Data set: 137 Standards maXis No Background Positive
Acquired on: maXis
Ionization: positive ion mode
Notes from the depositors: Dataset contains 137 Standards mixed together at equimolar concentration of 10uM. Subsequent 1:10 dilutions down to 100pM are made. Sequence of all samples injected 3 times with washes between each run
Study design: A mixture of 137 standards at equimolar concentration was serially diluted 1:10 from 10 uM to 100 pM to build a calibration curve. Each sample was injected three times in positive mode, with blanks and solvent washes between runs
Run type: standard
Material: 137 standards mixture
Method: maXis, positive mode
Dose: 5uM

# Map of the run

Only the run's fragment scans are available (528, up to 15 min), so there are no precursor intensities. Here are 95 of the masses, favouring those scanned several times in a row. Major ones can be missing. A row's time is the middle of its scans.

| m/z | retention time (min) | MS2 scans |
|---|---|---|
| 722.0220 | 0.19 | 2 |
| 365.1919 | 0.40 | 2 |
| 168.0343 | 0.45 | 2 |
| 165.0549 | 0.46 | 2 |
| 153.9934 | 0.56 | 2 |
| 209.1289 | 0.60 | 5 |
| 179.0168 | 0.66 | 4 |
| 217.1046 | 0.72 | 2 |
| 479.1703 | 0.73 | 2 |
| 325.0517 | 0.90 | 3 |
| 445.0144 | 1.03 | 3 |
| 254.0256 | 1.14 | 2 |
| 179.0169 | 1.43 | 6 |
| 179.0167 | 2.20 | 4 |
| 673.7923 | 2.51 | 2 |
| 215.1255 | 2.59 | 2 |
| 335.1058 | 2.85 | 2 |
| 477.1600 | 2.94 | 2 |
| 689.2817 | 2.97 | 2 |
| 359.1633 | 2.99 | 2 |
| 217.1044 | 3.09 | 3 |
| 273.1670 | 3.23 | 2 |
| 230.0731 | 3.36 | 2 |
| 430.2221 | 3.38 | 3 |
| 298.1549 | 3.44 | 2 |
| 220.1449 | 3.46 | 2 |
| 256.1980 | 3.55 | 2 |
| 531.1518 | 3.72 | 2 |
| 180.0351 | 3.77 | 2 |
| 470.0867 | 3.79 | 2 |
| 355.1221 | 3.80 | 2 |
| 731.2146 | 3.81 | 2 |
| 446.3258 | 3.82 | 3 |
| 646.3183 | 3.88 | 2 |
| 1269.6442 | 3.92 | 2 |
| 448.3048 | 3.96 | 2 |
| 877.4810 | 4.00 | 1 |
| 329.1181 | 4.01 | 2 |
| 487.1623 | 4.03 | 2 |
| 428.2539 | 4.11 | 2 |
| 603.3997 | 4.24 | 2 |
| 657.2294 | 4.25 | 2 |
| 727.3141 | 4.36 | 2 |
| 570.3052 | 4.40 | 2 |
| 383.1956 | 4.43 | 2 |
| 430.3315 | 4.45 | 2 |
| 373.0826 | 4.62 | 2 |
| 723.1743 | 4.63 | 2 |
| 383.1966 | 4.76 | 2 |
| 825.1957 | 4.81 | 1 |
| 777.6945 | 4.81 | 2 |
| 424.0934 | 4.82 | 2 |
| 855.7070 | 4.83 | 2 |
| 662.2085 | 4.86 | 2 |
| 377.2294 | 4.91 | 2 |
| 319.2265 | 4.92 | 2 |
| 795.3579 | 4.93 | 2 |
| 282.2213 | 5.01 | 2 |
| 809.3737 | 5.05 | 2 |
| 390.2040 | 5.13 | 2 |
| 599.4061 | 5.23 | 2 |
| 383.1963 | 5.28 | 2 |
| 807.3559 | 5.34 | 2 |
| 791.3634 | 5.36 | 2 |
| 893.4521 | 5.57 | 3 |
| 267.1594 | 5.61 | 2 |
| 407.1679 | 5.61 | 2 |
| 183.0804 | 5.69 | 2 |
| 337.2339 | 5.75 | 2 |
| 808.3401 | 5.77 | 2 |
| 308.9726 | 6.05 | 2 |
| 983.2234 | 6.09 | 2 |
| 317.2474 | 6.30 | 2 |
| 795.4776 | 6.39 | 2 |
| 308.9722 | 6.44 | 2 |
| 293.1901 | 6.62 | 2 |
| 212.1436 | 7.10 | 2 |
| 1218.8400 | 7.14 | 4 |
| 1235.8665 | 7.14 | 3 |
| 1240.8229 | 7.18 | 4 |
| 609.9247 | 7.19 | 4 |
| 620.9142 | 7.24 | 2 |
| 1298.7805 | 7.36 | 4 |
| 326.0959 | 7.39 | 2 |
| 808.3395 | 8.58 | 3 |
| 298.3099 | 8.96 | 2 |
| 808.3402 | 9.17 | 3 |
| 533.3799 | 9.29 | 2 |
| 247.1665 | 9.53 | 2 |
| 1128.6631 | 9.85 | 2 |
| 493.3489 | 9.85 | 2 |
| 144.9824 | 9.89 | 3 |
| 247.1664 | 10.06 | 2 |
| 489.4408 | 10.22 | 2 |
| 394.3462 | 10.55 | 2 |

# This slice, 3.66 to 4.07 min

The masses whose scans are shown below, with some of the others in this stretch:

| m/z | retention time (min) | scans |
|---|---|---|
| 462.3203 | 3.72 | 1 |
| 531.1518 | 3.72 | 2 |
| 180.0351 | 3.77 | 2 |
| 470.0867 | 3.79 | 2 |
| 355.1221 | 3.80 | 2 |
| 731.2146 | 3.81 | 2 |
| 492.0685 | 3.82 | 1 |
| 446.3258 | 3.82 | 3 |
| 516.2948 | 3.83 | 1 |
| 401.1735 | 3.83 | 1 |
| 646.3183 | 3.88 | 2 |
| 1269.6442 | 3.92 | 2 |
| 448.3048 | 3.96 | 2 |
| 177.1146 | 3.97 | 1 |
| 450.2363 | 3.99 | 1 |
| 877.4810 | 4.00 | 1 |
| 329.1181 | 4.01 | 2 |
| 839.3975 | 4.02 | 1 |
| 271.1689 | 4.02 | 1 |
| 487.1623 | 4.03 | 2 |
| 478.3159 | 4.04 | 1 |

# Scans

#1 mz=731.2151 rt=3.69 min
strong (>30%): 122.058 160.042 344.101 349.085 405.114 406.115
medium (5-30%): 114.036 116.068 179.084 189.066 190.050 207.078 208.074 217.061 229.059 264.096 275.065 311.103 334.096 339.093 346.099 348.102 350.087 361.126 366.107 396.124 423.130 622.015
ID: [M+H]+ of C32H38N6O10S2; a weak lead is CC1(C)SC(C(NC(=O)C(N)c2ccc(O)cc2)C(=O)NC(C(=O)NC2C(=O)N3C2SC(C)(C)C3C(=O)O)c2ccc(O)cc2)NC1C(=O)O or something close to it. Confidence 0.68.
Assigned peaks:
217.061 C11H9N2O3+
190.050 C10H8NO3+
189.066 C10H9N2O2+
179.084 C6H15N2O2S+
160.042 C6H10NO2S+
122.058 C5H6N4+•
114.036 C5H8NS+

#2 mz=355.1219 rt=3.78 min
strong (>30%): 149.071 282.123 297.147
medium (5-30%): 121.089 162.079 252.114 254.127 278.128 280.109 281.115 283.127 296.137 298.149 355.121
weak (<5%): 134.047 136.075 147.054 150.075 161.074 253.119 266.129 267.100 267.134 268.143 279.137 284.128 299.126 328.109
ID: Ion formula probably C18H19N4O2S+. Confidence 0.54.
Assigned peaks:
355.121 C18H19N4O2S+ (precursor)
328.109 C17H18N3O2S+
297.147 C17H19N3O2+•
296.137 C17H18N3O2+
282.123 C16H16N3O2+
281.115 C16H15N3O2+•
280.109 C16H14N3O2+
278.128 C17H16N3O+
266.129 C16H16N3O+
254.127 C15H16N3O+
162.079 C9H10N2O+•
149.071 C8H9N2O+
136.075 C8H10NO+

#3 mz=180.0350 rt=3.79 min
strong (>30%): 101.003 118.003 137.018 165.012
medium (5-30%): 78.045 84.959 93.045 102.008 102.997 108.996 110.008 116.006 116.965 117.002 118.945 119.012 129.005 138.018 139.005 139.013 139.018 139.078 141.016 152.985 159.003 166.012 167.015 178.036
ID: By mass alone: 93.045 C5H5N2+.

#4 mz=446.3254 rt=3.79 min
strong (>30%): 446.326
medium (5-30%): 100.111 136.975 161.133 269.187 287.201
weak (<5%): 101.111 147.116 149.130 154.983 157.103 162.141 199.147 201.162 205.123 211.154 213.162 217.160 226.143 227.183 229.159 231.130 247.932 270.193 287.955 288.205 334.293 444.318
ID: Ion formula probably C27H44NO4+. Confidence 0.72.
Assigned peaks:
446.326 C27H44NO4+ (precursor)
287.201 C19H27O2+
229.159 C16H21O+
226.143 C12H20NO3+
213.162 C16H21+
199.147 C15H19+
147.116 C11H15+
100.111 C6H14N+

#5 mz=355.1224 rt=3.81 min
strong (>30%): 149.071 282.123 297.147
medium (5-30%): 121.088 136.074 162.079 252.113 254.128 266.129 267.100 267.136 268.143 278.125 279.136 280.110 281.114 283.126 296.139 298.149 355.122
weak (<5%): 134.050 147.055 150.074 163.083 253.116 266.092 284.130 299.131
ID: Reads as metal adduct ion. Confidence 0.50.

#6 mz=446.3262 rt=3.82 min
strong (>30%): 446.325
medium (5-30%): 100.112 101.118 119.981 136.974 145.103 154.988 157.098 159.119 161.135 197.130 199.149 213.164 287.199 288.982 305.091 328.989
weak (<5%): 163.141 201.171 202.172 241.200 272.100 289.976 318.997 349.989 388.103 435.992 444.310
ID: Ion formula C27H44NO4+; adduct and structure open.

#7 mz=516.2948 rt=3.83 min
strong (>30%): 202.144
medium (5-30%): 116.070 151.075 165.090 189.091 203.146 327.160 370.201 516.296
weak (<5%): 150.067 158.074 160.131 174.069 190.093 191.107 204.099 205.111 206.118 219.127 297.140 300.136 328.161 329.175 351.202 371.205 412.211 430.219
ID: [M]+ of C29H42NO7, probably COc1ccc(CC2c3cc(OC)c(OC)cc3CC[N+]2(C)CCC(=O)OCCCCCO)cc1OC. Confidence 0.75.
Assigned peaks:
516.296 C29H42NO7+ (precursor)
370.201 C22H28NO4+
327.160 C20H23O4+
202.144 C10H20NO3+
189.091 C12H13O2+
165.090 C10H13O2+
151.075 C9H11O2+ (*Cc1ccc(OC)c(OC)c1)
116.070 C5H10NO2+
Structure candidates for C29H42NO7 [M]+, most likely first:
COc1ccc(CC2c3cc(OC)c(OC)cc3CC[N+]2(C)CCC(=O)OCCCCCO)cc1OC: 75%
not listed: 25%

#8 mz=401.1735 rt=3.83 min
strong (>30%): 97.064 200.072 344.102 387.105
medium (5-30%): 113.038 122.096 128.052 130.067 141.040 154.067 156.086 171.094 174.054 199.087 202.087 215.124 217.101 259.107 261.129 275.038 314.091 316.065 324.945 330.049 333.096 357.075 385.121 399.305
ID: Likely formula C18H28N2O6S ([M+H]+, ion C18H29N2O6S+).

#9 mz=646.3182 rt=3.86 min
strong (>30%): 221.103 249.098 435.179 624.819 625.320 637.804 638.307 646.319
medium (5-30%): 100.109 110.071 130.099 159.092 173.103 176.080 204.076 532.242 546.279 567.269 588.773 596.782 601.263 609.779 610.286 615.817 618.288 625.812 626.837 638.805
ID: Precursor loses C2H4 to 618.288.

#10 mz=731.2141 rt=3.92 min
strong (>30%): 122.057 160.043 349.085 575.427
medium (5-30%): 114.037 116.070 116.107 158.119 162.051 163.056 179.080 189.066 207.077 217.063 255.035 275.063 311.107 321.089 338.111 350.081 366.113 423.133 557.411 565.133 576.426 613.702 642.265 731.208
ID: Likely formula C32H38N6O10S2 ([M+H]+, ion C32H39N6O10S2+). Confidence 0.82.
Assigned peaks:
731.208 C32H39N6O10S2+ (precursor)
642.265 C30H38N6O10+•
207.077 C10H11N2O3+
189.066 C10H9N2O2+
179.080 C9H11N2O2+
162.051 C4H8N3O4+
160.043 C6H10NO2S+
116.107 C6H14NO+
116.070 C5H10NO2+
114.037 C5H8NS+
Structure candidates, most likely first:
CC1(C)SC(C(NC(=O)C(N)c2ccc(O)cc2)C(=O)NC(C(=O)NC2C(=O)N3C2SC(C)(C)C3C(=O)O)c2ccc(O)cc2)NC1C(=O)O as [M+H]+: 45%
Amoxicillin, CC1(C)SC2C(NC(=O)C(N)c3ccc(O)cc3)C(=O)N2C1C(=O)O as [2M+H]+: 11%
CC1(C)SC(C(NC(=O)C(N)c2ccc(O)cc2)C(=O)N(C(C(N)=O)c2ccc(O)cc2)C2C(=O)N3C2SC(C)(C)C3C(=O)O)NC1C(=O)O as [M+H]+: 6%
not listed: 38%

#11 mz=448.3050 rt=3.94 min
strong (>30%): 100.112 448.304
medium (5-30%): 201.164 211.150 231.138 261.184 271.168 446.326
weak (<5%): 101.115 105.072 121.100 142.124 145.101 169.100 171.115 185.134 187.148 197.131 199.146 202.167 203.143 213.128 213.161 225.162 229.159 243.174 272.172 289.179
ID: Ion formula probably C26H42NO5+. Confidence 0.53.
Assigned peaks:
448.304 C26H42NO5+ (precursor)
289.179 C18H25O3+
271.168 C18H23O2+
261.184 C17H25O2+
243.174 C17H23O+
231.138 C15H19O2+
229.159 C16H21O+
213.128 C15H17O+
203.143 C14H19O+
201.164 C15H21+
187.148 C14H19+
169.100 C13H13+
145.101 C11H13+
121.100 C9H13+
100.112 C6H14N+

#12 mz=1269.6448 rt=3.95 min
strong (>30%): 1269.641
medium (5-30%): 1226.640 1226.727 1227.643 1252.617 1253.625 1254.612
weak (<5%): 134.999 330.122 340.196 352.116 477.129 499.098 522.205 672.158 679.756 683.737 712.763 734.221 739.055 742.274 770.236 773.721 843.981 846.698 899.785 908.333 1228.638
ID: Precursor loses NH3 to 1252.617, HNCO to 1226.640.

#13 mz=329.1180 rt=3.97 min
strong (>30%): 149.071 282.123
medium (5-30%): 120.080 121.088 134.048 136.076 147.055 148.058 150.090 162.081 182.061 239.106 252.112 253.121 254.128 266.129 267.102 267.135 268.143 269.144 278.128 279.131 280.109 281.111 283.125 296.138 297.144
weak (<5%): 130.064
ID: By mass alone: 136.076 C8H10NO+, 120.080 C8H10N+.

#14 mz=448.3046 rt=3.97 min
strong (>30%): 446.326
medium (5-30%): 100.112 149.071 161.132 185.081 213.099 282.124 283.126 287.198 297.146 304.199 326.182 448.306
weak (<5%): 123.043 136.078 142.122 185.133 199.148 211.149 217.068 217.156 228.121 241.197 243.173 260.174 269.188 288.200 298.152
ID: By mass alone: 161.132 C12H17+, 100.112 C6H14N+.

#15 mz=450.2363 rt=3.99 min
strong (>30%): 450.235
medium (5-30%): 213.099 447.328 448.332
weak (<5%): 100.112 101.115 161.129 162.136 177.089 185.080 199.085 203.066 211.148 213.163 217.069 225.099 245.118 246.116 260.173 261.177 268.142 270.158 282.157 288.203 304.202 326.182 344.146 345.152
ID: Ion formula probably C24H33N3NaO4+. This ion alone may not settle the call.

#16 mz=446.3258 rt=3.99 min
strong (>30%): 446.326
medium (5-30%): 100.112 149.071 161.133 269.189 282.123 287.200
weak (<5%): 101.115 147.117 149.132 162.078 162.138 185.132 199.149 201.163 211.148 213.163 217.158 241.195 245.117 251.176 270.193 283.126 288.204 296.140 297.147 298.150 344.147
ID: Ion formula probably C27H44NO4+. This scan alone may not settle the call. Confidence 0.83.
Assigned peaks:
446.326 C27H44NO4+ (precursor)
287.200 C19H27O2+
269.189 C19H25O+
245.117 C15H17O3+
241.195 C18H25+
217.158 C15H21O+
213.163 C16H21+
211.148 C16H19+
201.163 C15H21+
199.149 C15H19+
185.132 C14H17+
161.133 C12H17+
149.132 C11H17+
147.117 C11H15+
100.112 C6H14N+

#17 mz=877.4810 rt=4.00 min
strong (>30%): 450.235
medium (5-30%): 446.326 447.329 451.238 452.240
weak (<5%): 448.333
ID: [2M+Na]+ of C24H33N3O4; probably Ranolazine, COc1ccccc1OCC(O)CN1CCN(CC(=O)Nc2c(C)cccc2C)CC1 or a near isomer. This ion alone may not settle the call. Confidence 0.71.

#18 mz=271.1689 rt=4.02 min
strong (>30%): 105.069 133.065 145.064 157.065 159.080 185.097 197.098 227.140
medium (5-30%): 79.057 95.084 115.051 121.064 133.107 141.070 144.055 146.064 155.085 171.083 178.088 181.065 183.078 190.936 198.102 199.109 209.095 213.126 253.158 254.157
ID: [M+H]+ of C18H22O2; a weak lead is Estrone, CC12CCC3c4ccc(O)cc4CCC3C1CCC2=O or something close to it. Confidence 0.56. Likely class: Steroids and steroid derivatives.
Assigned peaks:
253.158 C18H21O+
213.126 C15H17O+
209.095 C15H13O+
159.080 C11H11O+
157.065 C11H9O+
155.085 C12H11+
145.064 C10H9O+
141.070 C11H9+
133.065 C9H9O+
121.064 C8H9O+
105.069 C8H9+
Structure candidates for C18H22O2 [M+H]+, most likely first:
Estrone, CC12CCC3c4ccc(O)cc4CCC3C1CCC2=O: 26%
CC12CCC3c4ccc(O)cc4CCC3C1CC1OC12: 5%
CC12CCC3c4ccc(O)cc4CCC3C1CC(=O)C2: 4%
CC12CCC3c4ccc(O)cc4C=CC3C1CCC2O: 4%
not listed: 61%

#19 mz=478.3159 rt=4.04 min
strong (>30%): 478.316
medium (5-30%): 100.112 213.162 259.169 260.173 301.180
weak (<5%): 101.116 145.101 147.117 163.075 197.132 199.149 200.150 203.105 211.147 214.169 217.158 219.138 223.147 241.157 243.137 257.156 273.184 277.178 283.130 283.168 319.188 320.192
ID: By mass alone: 145.101 C11H13+, 100.112 C6H14N+.

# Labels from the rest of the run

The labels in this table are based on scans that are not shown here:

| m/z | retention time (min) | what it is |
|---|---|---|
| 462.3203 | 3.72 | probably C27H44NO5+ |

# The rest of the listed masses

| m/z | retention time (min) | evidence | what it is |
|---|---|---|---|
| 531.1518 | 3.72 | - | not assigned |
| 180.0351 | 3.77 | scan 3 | not assigned |
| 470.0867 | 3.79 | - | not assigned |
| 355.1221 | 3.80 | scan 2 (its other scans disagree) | tentatively C18H19N4O2S+ |
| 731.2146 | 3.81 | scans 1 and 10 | tentatively CC1(C)SC(C(NC(=O)C(N)c2ccc(O)cc2)C(=O)NC(C(=O)NC2C(=O)N3C2SC(C)(C)C3C(=O)O)c2ccc(O)cc2)NC1C(=O)O or an isomer, C32H38N6O10S2 [M+H]+ |
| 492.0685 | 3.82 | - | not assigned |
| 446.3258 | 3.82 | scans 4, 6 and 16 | tentatively C27H44NO4+ |
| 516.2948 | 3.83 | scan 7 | likely COc1ccc(CC2c3cc(OC)c(OC)cc3CC[N+]2(C)CCC(=O)OCCCCCO)cc1OC, C29H42NO7 [M]+ |
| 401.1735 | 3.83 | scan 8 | probably C18H28N2O6S [M+H]+ |
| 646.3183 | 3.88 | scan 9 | not assigned |
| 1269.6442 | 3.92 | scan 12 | not assigned |
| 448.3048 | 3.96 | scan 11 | tentatively C26H42NO5+ |
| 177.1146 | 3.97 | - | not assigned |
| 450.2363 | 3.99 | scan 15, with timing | probably [M+Na]+ of the molecule that gives 877.4810 (likely Ranolazine or an isomer) |
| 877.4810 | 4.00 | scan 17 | likely Ranolazine or an isomer, C24H33N3O4 [2M+Na]+ |
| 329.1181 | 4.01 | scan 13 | not assigned |
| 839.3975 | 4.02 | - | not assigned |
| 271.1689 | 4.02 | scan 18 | tentatively Estrone or an isomer, C18H22O2 [M+H]+ |
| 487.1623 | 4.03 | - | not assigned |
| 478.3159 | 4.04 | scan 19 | not assigned |

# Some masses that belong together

- At 4.00 min, 2 masses probably come from one molecule, likely Ranolazine or an isomer (C24H33N3O4): 877.4810 [2M+Na]+ and 450.2363 [M+Na]+.